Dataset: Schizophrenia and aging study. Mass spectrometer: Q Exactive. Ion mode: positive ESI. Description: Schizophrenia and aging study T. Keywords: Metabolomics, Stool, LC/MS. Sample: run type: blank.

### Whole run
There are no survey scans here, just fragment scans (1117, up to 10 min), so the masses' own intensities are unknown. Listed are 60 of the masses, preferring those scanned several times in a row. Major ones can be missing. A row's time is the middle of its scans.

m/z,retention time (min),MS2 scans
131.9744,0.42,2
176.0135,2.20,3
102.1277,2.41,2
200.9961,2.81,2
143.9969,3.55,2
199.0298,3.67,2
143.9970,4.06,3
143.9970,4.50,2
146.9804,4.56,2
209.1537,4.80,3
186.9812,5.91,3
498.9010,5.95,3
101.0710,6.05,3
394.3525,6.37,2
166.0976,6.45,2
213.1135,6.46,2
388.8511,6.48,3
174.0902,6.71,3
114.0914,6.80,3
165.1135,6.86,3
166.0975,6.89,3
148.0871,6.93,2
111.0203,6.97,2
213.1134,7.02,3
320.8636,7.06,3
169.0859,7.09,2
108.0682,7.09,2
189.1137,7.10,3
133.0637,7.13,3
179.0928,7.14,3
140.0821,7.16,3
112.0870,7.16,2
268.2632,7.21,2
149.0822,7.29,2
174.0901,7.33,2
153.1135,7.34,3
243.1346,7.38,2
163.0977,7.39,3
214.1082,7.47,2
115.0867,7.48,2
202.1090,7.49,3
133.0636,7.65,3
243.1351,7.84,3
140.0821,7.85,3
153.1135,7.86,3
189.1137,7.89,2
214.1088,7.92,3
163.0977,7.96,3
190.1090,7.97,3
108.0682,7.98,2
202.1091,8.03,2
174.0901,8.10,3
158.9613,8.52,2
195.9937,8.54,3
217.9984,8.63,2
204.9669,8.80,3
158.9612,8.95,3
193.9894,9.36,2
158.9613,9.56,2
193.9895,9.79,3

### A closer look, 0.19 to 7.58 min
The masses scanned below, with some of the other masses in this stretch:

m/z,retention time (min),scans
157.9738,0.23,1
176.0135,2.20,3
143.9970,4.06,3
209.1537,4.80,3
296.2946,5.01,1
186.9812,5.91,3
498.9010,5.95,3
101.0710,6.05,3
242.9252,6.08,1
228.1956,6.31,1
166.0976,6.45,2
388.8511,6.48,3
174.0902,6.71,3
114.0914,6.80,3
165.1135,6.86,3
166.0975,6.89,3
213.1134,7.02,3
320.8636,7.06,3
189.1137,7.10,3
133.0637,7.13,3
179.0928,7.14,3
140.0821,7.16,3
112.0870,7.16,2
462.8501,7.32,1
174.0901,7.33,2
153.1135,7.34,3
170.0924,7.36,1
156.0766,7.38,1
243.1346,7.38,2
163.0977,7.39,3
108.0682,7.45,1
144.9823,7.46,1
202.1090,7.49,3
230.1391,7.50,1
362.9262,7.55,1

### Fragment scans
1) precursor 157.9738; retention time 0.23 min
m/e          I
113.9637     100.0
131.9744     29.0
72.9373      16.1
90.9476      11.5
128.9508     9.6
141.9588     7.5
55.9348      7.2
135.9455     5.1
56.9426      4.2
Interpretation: Likely inorganic or metal-containing ion.

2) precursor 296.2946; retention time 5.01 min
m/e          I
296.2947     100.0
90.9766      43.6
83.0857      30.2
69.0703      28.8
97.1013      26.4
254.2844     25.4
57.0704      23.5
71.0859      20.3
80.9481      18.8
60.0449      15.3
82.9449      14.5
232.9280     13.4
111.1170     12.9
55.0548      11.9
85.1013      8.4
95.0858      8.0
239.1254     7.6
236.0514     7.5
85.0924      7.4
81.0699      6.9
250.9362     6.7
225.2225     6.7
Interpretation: Ion formula C19H38NO+; adduct and structure open.
Fragment ions:
296.2947: C19H38NO+ (precursor)
254.2844: C17H36N+ loss of C2H2O
111.1170: C8H15+
97.1013: C7H13+
95.0858: C7H11+
85.1013: C6H13+
83.0857: C6H11+
81.0699: C6H9+
71.0859: C5H11+
69.0703: C5H9+
60.0449: C2H6NO+
57.0704: C4H9+
55.0548: C4H7+

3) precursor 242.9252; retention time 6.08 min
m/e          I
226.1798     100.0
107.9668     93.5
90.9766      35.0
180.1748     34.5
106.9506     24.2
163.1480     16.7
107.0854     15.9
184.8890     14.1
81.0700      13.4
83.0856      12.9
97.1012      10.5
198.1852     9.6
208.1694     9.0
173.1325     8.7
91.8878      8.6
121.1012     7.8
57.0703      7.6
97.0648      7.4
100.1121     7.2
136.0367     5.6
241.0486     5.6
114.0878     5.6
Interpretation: Likely inorganic or metal-containing ion. A better scan would help confirm this.

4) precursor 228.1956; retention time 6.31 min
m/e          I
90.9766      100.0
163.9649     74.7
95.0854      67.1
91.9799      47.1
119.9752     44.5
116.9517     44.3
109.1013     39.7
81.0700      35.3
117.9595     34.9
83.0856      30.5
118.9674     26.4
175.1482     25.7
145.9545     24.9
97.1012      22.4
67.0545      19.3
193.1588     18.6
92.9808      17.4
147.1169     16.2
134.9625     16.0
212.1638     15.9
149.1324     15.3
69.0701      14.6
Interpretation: Tentative composition C13H26NO2+. Some main peaks are unassigned, so the spectrum may be mixed.

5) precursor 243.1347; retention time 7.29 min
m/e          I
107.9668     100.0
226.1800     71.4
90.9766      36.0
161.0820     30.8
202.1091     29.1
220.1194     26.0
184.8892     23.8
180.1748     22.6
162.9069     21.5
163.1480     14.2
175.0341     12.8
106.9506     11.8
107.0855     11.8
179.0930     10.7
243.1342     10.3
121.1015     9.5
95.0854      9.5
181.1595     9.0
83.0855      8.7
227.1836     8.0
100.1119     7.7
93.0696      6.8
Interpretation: Tentative composition C12H15N6+. This ion alone may not settle the call. Some main peaks are unassigned, so the spectrum may be mixed.

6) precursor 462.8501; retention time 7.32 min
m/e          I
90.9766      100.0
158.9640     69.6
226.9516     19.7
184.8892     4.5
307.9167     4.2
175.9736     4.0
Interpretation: Likely salt cluster ion: C4H8O10Cl2Na6K+.

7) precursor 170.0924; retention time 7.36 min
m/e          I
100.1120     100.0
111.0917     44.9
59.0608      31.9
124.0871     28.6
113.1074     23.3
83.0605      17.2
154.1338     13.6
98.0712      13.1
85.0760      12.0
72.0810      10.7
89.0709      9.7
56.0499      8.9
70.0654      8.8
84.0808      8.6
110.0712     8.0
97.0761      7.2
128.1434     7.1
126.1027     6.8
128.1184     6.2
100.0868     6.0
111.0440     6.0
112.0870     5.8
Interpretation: Likely formula C7H11N3O2 ([M+H]+, ion C7H12N3O2+).
Possible structures (probability):
1-Methyl-L-histidine, Cn1cnc(CC(N)C(=O)O)c1 as [M+H]+, p=6%
3-methylhistidine, C[n+]1c[nH]cc1CC(N)C(=O)O as [M+H]+, p=6%
2-(1H-imidazol-5-ylmethylamino)propanoic acid, CC(NCc1cnc[nH]1)C(=O)O as [M+H]+, p=4%
other, p=84%
Fragment ions:
126.1027: C6H12N3+ loss of CO2
124.0871: C6H10N3+ loss of CH2O2
112.0870: C5H10N3+ loss of C2H2O2
111.0917: C6H11N2+ loss of CHNO2
111.0440: C6H7O2+ loss of CH5N3
110.0712: C5H8N3+ loss of C2H4O2
100.0868: C4H10N3+ loss of C3H2O2
98.0712: C4H8N3+ loss of C3H4O2
97.0761: C5H9N2+ loss of C2H3NO2
89.0709: C3H9N2O+ loss of C4H3NO
85.0760: C4H9N2+ loss of C3H3NO2
84.0808: C5H10N+ loss of C2H2N2O2
83.0605: C4H7N2+ loss of C3H5NO2
72.0810: C4H10N+ loss of C3H2N2O2
70.0654: C4H8N+
59.0608: C2H7N2+
56.0499: C3H6N+

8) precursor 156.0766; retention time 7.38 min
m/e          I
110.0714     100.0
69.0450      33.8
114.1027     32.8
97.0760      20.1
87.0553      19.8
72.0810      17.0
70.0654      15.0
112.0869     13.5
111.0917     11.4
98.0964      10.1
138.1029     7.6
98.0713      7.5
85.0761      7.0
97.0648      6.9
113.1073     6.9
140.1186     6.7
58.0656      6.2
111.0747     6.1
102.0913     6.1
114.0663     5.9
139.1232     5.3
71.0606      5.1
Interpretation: [M+H]+ of C6H9N3O2; best candidate, uncertain: histidine, NC(Cc1c[nH]cn1)C(=O)O.
Possible structures for C6H9N3O2 [M+H]+ (probability):
histidine, NC(Cc1c[nH]cn1)C(=O)O, p=62%
other, p=38%
Fragment ions:
114.0663: C4H8N3O+ loss of C2H2O
112.0869: C5H10N3+ loss of CO2
110.0714: C5H8N3+ loss of CH2O2
98.0713: C4H8N3+ loss of C2H2O2
97.0760: C5H9N2+ loss of CHNO2
87.0553: C3H7N2O+ loss of C3H3NO
85.0761: C4H9N2+ loss of C2HNO2
72.0810: C4H10N+ loss of C2N2O2
71.0606: C3H7N2+ loss of C3H3NO2
70.0654: C4H8N+ loss of C2H2N2O2
69.0450: C3H5N2+ loss of C3H5NO2
58.0656: C3H8N+ loss of C3H2N2O2

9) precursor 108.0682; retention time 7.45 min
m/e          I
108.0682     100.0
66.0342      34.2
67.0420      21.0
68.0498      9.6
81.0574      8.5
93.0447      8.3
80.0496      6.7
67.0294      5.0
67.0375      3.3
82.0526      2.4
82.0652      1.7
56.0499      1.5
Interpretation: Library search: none. No confident formula. Mass differences fit HCN to 81.0574. Low-mass fragments fit 93.0447 C5H5N2+, 80.0496 C5H6N+, 68.0498 C4H6N+, 67.0294 C3H3N2+, 66.0342 C4H4N+.

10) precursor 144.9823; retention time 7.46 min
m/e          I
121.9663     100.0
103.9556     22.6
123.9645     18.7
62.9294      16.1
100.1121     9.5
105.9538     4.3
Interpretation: Likely inorganic or metal-containing ion.

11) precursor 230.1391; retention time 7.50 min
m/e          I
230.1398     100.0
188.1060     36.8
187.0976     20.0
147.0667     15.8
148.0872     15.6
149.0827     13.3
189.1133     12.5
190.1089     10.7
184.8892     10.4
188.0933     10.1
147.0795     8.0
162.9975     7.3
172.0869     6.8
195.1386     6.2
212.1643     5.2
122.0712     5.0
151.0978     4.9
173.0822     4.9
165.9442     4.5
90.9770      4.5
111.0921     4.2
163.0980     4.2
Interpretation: Tentative composition C12H16N5+. A better scan would help confirm this.
Fragment ions:
230.1398: C12H16N5+ (precursor)
189.1133: C10H13N4+ loss of C2H3N
188.1060: C10H12N4+•
188.0933: C9H10N5+ loss of C3H6
187.0976: C10H11N4+ loss of C2H5N
173.0822: C9H9N4+ loss of C3H7N
172.0869: C10H10N3+ loss of C2H6N2
163.0980: C8H11N4+ loss of C4H5N
151.0978: C7H11N4+ loss of C5H5N
149.0827: C7H9N4+ loss of C5H7N
148.0872: C8H10N3+ loss of C4H6N2
147.0795: C8H9N3+•
147.0667: C7H7N4+ loss of C5H9N
122.0712: C6H8N3+
111.0921: C6H11N2+

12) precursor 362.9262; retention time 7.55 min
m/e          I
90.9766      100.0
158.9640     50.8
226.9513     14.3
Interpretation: Likely salt cluster ion.

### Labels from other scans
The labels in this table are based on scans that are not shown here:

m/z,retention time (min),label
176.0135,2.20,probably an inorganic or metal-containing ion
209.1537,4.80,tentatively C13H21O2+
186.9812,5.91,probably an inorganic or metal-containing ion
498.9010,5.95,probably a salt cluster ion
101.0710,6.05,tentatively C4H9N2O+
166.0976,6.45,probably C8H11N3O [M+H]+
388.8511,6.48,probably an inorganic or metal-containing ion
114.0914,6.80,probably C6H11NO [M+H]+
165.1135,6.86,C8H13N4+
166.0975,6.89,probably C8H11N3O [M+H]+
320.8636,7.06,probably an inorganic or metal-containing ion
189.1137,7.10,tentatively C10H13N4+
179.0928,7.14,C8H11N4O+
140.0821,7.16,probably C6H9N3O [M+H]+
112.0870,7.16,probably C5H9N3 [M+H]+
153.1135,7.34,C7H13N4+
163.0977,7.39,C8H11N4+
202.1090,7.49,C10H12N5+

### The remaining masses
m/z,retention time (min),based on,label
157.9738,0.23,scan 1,probably an inorganic or metal-containing ion
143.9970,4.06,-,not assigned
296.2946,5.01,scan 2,C19H38NO+
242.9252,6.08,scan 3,probably an inorganic or metal-containing ion
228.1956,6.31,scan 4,tentatively C13H26NO2+ (the spectrum may be mixed)
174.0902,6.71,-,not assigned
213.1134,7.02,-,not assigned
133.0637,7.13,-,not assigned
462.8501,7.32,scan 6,probably a salt cluster ion
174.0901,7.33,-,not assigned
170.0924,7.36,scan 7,probably C7H11N3O2 [M+H]+
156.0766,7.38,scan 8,"tentatively histidine, C6H9N3O2 [M+H]+"
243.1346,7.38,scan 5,tentatively C12H15N6+ (the spectrum may be mixed)
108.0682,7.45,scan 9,not assigned
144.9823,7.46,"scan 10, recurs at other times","probably an inorganic or metal-containing ion (perhaps background, or a peak's tail)"
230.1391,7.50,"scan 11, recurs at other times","tentatively C12H16N5+ (perhaps background, or a peak's tail)"
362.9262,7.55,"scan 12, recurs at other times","probably a salt cluster ion (perhaps background, or a peak's tail)"